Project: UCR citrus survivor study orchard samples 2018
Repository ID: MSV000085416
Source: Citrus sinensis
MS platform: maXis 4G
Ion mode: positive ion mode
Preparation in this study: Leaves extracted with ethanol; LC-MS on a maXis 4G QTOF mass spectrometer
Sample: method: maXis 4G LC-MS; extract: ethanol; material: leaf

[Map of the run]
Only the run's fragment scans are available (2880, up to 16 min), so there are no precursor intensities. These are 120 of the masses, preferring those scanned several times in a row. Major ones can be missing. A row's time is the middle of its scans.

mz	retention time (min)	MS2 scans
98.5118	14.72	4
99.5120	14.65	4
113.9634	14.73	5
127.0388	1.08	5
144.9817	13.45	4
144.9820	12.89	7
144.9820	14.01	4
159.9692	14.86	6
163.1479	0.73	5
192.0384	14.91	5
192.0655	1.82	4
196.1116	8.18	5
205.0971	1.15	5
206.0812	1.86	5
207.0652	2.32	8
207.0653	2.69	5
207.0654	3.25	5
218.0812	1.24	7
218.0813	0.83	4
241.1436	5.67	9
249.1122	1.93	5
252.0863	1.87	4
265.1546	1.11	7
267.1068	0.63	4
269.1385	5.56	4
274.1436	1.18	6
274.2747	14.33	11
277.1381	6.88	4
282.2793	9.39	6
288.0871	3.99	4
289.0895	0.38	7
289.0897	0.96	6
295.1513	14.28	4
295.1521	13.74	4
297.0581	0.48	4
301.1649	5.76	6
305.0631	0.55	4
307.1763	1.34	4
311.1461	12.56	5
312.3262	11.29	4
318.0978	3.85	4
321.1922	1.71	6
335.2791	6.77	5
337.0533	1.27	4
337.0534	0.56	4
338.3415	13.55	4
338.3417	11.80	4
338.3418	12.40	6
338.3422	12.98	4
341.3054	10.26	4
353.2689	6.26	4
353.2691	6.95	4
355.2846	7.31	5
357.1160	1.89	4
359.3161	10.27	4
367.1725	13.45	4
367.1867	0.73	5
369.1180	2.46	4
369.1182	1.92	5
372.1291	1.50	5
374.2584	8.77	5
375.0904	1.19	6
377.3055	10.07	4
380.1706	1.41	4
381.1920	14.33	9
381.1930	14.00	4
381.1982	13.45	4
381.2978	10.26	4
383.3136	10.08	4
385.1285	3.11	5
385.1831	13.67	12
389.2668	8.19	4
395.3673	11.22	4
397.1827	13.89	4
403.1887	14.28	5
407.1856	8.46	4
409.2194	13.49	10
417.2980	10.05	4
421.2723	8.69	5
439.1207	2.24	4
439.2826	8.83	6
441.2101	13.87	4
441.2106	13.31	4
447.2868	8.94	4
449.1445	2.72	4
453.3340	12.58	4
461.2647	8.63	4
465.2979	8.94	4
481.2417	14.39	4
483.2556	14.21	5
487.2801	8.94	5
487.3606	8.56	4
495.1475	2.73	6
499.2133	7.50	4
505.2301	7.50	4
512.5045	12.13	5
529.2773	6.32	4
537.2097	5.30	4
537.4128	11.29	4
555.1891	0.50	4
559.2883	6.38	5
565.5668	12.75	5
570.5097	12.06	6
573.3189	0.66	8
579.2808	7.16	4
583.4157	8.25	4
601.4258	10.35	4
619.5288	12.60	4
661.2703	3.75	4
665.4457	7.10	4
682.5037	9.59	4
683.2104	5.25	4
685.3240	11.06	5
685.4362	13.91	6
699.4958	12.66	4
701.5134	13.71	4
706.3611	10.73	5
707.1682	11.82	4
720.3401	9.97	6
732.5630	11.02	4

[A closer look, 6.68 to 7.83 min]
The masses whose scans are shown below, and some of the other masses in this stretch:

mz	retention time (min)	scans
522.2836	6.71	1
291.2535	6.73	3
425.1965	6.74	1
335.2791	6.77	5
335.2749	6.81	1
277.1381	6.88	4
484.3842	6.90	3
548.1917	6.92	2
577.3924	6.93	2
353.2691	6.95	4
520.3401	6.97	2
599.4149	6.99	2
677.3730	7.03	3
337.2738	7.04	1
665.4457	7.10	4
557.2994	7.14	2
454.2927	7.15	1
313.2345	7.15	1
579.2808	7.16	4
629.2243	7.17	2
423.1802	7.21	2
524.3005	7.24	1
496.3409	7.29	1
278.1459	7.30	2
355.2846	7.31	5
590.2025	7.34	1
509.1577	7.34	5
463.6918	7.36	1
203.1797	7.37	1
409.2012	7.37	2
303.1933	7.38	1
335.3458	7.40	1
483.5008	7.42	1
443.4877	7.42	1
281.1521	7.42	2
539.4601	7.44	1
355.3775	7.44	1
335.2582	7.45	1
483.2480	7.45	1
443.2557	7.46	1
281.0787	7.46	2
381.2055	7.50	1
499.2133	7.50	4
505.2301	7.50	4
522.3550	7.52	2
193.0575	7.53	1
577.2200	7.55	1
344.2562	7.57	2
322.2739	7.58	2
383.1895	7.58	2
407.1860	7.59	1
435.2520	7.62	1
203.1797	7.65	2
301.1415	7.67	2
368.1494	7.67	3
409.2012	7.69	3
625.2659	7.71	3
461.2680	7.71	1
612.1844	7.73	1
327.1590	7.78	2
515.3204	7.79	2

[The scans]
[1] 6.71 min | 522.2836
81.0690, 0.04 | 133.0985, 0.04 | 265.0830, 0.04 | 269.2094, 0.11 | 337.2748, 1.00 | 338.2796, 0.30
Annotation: Fragment formulas: 337.2748 C21H37O3+, 265.0830 C10H18O6P+, 81.0690 C6H9+. Composition C24H45NO9P+; not identified further. Likely class: Glycerophospholipids.

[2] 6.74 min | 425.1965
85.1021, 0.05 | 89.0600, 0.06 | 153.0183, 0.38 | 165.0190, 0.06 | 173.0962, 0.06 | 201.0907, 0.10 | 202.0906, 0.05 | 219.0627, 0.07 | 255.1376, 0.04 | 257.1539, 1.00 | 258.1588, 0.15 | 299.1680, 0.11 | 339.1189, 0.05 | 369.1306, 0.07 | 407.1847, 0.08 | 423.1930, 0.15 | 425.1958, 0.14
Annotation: C25H29O6+; most likely C25H28O6 as [M+H]+. No structure assigned. A better scan would help confirm this.
Candidates for C25H28O6 [M+H]+, with the chance of each:
- Sigmoidin A, CC(C)=CCc1cc(C2CC(=O)c3c(O)cc(O)cc3O2)c(CC=C(C)C)c(O)c1O, p=32%
- something else, p=68%

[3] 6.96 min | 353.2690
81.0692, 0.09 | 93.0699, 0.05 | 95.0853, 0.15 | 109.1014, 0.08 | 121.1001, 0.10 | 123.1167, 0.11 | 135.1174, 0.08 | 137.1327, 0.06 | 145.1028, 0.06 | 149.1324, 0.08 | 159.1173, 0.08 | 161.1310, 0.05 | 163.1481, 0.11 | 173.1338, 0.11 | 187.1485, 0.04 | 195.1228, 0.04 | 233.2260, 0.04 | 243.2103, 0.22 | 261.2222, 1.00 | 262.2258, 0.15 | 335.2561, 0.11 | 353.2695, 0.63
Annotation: Assigned ions: 261.2222 C18H29O+, 243.2103 C18H27+, 163.1481 C12H19+, 123.1167 C9H15+, 95.0853 C7H11+, 81.0692 C6H9+. Composition C21H37O4+; not identified further. Likely class: Fatty Acyls.

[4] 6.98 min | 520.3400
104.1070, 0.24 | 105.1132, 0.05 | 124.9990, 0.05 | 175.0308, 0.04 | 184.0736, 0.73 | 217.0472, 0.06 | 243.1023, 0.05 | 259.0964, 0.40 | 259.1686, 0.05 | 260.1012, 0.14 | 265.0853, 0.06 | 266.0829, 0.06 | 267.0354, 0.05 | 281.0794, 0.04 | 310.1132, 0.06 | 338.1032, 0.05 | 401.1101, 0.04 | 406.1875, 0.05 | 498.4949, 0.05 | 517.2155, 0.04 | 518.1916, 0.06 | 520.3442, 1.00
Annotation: Fragments: 259.0964 C15H15O4+, 243.1023 C15H15O3+, 217.0472 C5H14O7P+, 184.0736 C5H15NO4P+, 124.9990 C2H6O4P+, 104.1070 C5H14NO+. Lipid: LPC 18:2 (C26H50NO7P, [M+H]+).

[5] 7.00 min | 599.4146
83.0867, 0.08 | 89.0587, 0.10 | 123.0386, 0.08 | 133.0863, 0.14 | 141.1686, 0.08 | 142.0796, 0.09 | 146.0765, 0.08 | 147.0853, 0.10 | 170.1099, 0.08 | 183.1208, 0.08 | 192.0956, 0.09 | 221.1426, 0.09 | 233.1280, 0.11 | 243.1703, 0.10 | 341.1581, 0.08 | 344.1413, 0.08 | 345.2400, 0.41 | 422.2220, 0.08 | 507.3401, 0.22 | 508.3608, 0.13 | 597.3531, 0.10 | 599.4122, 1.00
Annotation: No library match. No formula scored well. Fragments with one fitting formula: 133.0863 C6H13O3+.

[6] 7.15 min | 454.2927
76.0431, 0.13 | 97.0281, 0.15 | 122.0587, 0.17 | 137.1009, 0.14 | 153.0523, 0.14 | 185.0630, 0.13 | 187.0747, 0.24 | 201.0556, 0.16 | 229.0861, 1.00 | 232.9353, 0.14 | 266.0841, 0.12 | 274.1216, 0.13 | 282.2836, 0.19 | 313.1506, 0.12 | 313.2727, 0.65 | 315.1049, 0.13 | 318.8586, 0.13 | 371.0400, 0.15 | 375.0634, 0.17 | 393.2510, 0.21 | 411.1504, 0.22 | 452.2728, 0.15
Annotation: Fragments: 313.2727 C19H37O3+, 187.0747 C12H11O2+, 97.0281 C5H5O2+. lysophosphatidylethanolamine; LPE 16:0; C21H44NO7P; [M+H]+.

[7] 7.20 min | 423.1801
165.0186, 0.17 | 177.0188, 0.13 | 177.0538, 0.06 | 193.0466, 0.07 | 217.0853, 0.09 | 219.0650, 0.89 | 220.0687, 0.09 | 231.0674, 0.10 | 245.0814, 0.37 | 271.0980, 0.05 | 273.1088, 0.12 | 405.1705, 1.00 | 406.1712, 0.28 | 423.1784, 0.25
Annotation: Assigned ions: 405.1705 C25H25O5+, 245.0814 C14H13O4+, 219.0650 C12H11O4+, 217.0853 C13H13O3+, 177.0188 C9H5O4+, 165.0186 C8H5O4+. C25H27O6+; most likely C25H26O6 as [M+H]+. No structure assigned. Likely class: Flavonoids.
Candidates for C25H26O6 [M+H]+, with the chance of each:
- C=C(C)C(O)Cc1cc(C2CC(=O)c3c(O)cc4c(c3O2)C=CC(C)(C)O4)ccc1O (in silico), p=15%
- something else, p=85%

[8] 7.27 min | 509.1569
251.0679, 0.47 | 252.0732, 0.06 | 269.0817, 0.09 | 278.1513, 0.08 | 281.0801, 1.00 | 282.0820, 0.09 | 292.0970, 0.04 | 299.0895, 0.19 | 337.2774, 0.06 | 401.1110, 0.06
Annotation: C29H26NaO7+; most likely C29H26O7 as [M+Na]+. No structure assigned. A better scan would help confirm this.

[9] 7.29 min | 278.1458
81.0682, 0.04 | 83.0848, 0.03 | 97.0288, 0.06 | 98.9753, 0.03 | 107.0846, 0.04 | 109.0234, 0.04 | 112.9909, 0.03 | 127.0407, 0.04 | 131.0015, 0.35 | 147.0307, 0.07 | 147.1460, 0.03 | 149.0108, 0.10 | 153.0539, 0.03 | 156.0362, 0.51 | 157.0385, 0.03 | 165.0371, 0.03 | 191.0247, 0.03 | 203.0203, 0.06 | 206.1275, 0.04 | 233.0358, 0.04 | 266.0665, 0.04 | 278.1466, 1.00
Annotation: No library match. No formula scored well. Fragments with one fitting formula: 83.0848 C6H11+.

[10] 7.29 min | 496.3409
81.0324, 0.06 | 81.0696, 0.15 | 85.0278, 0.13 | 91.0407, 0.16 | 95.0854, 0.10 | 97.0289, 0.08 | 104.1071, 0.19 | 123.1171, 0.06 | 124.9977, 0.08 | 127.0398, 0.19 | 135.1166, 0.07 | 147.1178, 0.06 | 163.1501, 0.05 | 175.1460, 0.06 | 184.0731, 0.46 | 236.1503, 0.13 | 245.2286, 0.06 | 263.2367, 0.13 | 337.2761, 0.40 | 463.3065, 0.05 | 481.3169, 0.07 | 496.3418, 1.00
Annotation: Assigned product ions: 263.2367 C18H31O+, 184.0731 C5H15NO4P+, 127.0398 C6H7O3+, 104.1071 C5H14NO+, 85.0278 C4H5O2+, 81.0696 C6H9+. Lipid: LPC 16:0 (C24H50NO7P, [M+H]+). Branching and the place of the chain on the backbone are not determined.

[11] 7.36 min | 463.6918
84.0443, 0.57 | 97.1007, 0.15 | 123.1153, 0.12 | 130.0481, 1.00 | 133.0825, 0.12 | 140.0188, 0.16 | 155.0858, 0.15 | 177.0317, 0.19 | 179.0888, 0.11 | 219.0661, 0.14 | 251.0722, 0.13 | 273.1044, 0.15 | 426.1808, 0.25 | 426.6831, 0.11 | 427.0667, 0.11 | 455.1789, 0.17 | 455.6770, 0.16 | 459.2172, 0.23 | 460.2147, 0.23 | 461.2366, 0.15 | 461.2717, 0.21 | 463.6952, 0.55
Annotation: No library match. No formula scored well. Fragments with one fitting formula: 155.0858 C12H11+, 97.1007 C7H13+, 84.0443 C4H6NO+.

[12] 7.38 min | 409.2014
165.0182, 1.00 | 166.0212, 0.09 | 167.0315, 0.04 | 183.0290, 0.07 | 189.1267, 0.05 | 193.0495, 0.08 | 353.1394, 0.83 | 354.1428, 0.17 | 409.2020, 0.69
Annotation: Fragment formulas: 353.1394 C21H21O5+, 193.0495 C10H9O4+, 189.1267 C13H17O+, 183.0290 C8H7O5+, 165.0182 C8H5O4+. C25H29O5+; most likely C25H28O5 as [M+H]+. No structure assigned. Likely class: Flavonoids.
Candidates for C25H28O5 [M+H]+, with the chance of each:
- CC(C)=CCc1cc(C2COc3cc(O)c(CC=C(C)C)c(O)c3C2=O)ccc1O, p=15%
- Euchrenone a16, CC(C)=CCc1c(O)cc(O)c2c1OC(c1ccc3c(c1)CCC(C)(C)O3)CC2=O, p=7%
- Euchrestaflavanone A, CC(C)=CCc1cc(C2CC(=O)c3c(O)cc(O)c(CC=C(C)C)c3O2)ccc1O, p=7%
- something else, p=71%

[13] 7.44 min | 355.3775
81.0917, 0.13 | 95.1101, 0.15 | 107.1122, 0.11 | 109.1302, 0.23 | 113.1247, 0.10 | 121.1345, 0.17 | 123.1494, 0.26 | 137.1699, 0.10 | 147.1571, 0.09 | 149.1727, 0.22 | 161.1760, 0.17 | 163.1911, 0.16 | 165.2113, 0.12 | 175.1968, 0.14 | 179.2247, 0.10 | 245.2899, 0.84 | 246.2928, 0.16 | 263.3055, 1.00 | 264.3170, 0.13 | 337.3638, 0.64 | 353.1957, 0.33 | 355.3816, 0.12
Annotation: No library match. No formula scored well. Fragments with one fitting formula: 161.1760 C7H21N4+.

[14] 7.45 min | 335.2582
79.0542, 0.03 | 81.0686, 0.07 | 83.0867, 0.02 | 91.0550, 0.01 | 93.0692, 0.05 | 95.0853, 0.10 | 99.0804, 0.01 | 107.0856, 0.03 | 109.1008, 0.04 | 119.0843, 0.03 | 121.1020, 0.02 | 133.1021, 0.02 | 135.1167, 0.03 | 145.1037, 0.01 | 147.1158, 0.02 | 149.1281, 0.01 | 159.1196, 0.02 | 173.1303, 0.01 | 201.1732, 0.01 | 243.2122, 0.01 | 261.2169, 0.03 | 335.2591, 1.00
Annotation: Composition C21H35O3+; not identified further. A better scan would help confirm this.
Candidates for C21H34O3 [M+H]+, with the chance of each:
- CC(=O)OOC1CCC2(C)C(CCC3C4CCCC4(C)CCC32)C1, p=9%
- CC12CCC3C(CCC4CCCCC43CO)C1CCC2C(=O)CO, p=5%
- CC(=O)OC1C(O)CC2C3CCC4CCCCC4(C)C3CCC21C, p=4%
- something else, p=82%

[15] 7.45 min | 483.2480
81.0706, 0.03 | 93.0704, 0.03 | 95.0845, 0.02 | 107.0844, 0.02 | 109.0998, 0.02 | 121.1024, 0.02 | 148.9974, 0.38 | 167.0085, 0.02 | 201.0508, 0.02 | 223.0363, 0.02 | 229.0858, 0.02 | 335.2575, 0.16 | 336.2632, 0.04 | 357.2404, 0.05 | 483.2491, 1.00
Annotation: Fragments: 335.2575 C21H35O3+, 148.9974 C2H7NaO4P+. C23H41NaO7P+; most likely C23H41O7P as [M+Na]+. No structure assigned. Likely class: Glycerophospholipids.
Candidates for C23H41O7P [M+Na]+, with the chance of each:
- CCC=CCC=CCC=CCCCCCCCC(=O)OCC(O)COP(=O)(O)OCC, p=43%
- CCC=CCC=CCC=CCCCCCCCC(=O)OC(CO)COP(=O)(O)OCC (in silico), p=3%
- something else, p=54%

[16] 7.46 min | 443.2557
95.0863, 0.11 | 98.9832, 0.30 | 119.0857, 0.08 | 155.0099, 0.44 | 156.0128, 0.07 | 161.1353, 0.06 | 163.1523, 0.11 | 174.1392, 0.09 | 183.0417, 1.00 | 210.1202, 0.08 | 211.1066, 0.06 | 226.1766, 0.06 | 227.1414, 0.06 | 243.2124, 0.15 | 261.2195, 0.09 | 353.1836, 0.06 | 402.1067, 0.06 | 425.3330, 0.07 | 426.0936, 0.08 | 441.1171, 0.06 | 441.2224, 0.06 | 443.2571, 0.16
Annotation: Tentative composition C23H40O6P+. Another ion of the same compound would help confirm this.

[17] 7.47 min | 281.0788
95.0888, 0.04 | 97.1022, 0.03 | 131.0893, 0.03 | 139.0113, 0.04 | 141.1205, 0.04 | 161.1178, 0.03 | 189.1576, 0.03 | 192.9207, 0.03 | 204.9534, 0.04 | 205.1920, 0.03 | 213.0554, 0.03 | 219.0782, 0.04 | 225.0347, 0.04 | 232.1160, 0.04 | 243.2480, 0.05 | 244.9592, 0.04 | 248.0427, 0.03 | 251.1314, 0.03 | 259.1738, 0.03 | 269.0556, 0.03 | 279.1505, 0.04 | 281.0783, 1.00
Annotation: Tentative composition C15H14NaO4+. A better scan would help confirm this.

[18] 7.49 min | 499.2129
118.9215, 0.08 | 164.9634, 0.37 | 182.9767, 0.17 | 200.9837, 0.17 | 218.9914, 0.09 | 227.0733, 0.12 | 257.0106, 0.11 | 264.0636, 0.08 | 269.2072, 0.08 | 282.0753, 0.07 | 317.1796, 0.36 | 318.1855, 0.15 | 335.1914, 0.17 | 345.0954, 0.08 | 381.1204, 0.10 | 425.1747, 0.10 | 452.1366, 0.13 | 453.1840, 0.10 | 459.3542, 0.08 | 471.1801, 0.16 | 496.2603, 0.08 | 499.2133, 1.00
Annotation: Tentative composition C23H37N2O6P2+. A better scan would help confirm this.

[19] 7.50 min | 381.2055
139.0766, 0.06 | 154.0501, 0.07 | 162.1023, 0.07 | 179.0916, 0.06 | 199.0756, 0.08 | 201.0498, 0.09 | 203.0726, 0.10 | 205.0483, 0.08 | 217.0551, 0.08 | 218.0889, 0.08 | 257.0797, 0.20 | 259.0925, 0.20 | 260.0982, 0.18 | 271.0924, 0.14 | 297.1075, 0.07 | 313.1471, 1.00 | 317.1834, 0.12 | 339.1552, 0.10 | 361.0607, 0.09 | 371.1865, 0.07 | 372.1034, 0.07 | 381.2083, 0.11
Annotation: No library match. No formula scored well. Fragments with one fitting formula: 162.1023 C9H12N3+, 154.0501 C7H8NO3+.

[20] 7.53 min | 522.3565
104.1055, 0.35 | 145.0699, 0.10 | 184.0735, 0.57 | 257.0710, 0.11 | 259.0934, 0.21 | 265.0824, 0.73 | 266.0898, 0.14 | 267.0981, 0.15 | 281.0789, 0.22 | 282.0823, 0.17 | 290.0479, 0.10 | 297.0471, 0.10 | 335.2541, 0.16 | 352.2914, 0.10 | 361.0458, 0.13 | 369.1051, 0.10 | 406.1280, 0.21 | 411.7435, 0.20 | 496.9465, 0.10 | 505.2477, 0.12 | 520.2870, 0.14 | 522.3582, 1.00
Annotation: Peaks explained: 281.0789 C10H18O7P+, 265.0824 C10H18O6P+, 184.0735 C5H15NO4P+. Fragments are those of a lysophosphatidylcholine. Mass fits LPC 18:1, C26H52NO7P, as [M+H]+.

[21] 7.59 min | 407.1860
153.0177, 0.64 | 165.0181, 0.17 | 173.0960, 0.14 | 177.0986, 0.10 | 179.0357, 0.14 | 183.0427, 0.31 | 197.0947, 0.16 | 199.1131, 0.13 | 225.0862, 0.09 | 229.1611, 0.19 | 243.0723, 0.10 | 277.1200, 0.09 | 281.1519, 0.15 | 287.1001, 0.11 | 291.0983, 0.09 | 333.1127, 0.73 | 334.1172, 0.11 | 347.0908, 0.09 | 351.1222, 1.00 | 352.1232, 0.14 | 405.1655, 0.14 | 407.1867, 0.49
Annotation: Assigned ions: 351.1222 C21H19O5+, 333.1127 C21H17O4+. Tentative composition C25H27O5+.

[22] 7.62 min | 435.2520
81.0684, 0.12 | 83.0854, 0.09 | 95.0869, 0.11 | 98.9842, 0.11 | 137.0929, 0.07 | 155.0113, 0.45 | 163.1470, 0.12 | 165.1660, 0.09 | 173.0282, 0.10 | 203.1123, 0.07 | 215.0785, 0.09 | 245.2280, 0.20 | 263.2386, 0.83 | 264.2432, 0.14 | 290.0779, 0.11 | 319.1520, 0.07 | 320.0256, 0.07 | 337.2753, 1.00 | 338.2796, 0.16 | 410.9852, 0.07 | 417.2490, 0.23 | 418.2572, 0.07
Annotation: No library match. No formula scored well. Losses from the precursor: H3PO4 to 337.2753. Fragments with one fitting formula: 83.0854 C6H11+.

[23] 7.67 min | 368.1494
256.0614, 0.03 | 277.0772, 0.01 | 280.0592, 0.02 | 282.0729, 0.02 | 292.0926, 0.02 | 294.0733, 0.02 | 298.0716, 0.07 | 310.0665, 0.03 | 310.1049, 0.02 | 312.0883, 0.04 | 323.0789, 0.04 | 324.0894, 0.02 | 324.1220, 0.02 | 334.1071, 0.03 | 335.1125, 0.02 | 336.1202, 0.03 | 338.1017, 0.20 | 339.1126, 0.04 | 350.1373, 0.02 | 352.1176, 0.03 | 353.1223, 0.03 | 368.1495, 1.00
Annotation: Fragments: 352.1176 C20H18NO5+, 338.1017 C19H16NO5+, 298.0716 C16H12NO5+. C21H22NO5+; most likely C21H21NO5 as [M+H]+. No structure assigned. Likely class: Quinolines and derivatives.

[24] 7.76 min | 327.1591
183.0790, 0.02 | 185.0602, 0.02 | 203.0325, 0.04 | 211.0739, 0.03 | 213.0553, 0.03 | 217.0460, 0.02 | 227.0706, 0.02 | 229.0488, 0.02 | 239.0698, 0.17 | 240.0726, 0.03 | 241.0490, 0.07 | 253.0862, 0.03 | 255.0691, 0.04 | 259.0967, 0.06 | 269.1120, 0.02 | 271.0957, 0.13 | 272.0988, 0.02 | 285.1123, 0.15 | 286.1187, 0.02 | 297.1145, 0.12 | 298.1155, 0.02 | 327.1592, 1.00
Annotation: Fragments: 285.1123 C17H17O4+, 271.0957 C16H15O4+, 241.0490 C14H9O4+, 239.0698 C15H11O3+. C20H23O4+; most likely C20H22O4 as [M+H]+. No structure assigned.
Candidates for C20H22O4 [M+H]+, with the chance of each:
- Dentatin, C=CC(C)(C)c1c2c(c(OC)c3ccc(=O)oc13)C=CC(C)(C)O2, p=29%
- C=CC(C)(C)c1c(OC)c2c(c3ccc(=O)oc13)OC(C)(C)C=C2, p=17%
- something else, p=54%

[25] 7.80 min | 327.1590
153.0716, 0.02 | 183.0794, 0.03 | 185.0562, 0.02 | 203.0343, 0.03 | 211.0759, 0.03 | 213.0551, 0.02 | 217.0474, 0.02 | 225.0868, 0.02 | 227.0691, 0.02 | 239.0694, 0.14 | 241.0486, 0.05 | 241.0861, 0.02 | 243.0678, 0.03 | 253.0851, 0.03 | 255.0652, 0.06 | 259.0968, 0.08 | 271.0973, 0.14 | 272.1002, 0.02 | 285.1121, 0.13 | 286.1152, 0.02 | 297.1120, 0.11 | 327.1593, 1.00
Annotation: Fragments: 285.1121 C17H17O4+, 271.0973 C16H15O4+, 239.0694 C15H11O3+. Composition C20H23O4+; not identified further.

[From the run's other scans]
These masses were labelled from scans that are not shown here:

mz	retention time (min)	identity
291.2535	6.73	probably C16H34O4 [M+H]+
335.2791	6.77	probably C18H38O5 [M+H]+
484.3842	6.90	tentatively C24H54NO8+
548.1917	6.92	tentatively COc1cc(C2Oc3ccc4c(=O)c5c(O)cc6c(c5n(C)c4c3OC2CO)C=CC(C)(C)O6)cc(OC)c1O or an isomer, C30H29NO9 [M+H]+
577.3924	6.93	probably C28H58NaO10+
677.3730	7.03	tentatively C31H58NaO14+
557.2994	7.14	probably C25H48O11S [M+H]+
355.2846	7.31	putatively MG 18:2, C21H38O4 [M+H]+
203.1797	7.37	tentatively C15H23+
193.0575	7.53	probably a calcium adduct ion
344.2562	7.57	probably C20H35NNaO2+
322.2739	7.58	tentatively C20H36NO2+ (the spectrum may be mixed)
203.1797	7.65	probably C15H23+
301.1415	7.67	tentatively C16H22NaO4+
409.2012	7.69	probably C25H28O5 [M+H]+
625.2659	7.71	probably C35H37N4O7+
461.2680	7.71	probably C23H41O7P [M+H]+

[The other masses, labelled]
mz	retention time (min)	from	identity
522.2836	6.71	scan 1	C24H45NO9P+
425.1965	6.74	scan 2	probably C25H28O6 [M+H]+
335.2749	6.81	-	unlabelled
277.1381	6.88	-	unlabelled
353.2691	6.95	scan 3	C21H37O4+
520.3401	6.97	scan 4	LPC 18:2, C26H50NO7P [M+H]+
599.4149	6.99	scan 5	unlabelled
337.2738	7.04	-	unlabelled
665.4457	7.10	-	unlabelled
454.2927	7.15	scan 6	LPE 16:0, C21H44NO7P [M+H]+
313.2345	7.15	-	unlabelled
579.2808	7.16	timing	probably [M+Na]+ of the molecule that gives 557.2994 (C25H48O11S)
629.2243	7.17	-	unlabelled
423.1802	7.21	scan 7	probably C25H26O6 [M+H]+
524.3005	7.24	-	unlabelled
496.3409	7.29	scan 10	LPC 16:0, C24H50NO7P [M+H]+
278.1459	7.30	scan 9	unlabelled
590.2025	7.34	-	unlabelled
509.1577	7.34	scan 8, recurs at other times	probably C29H26O7 [M+Na]+ (perhaps background, or a peak's tail)
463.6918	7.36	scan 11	unlabelled
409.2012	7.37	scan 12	probably C25H28O5 [M+H]+
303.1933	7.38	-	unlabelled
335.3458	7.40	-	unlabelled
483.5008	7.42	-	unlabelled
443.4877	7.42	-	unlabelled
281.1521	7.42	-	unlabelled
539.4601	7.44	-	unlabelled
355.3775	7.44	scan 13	unlabelled
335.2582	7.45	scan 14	probably C21H35O3+
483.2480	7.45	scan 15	probably C23H41O7P [M+Na]+
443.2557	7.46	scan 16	tentatively C23H40O6P+
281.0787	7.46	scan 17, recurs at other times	tentatively C15H14NaO4+ (perhaps background, or a peak's tail)
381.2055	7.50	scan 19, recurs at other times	unlabelled (perhaps background, or a peak's tail)
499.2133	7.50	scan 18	tentatively C23H37N2O6P2+
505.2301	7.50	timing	probably [M+2Na-H]+ of the molecule that gives 483.2480 (C23H41O7P)
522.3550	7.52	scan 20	LPC 18:1, C26H52NO7P [M+H]+
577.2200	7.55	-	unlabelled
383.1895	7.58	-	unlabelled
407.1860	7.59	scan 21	tentatively C25H27O5+
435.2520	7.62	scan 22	unlabelled
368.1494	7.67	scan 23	probably C21H21NO5 [M+H]+
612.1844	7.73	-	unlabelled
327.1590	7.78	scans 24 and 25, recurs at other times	probably C20H22O4 [M+H]+ (perhaps background, or a peak's tail)
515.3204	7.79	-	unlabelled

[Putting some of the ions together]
- At 7.14 min, 2 masses probably come from one molecule, C25H48O11S: 557.2994 [M+H]+ and 579.2808 [M+Na]+.
- At 7.45 min, 2 masses probably come from one molecule, C23H41O7P: 483.2480 [M+Na]+ and 505.2301 [M+2Na-H]+.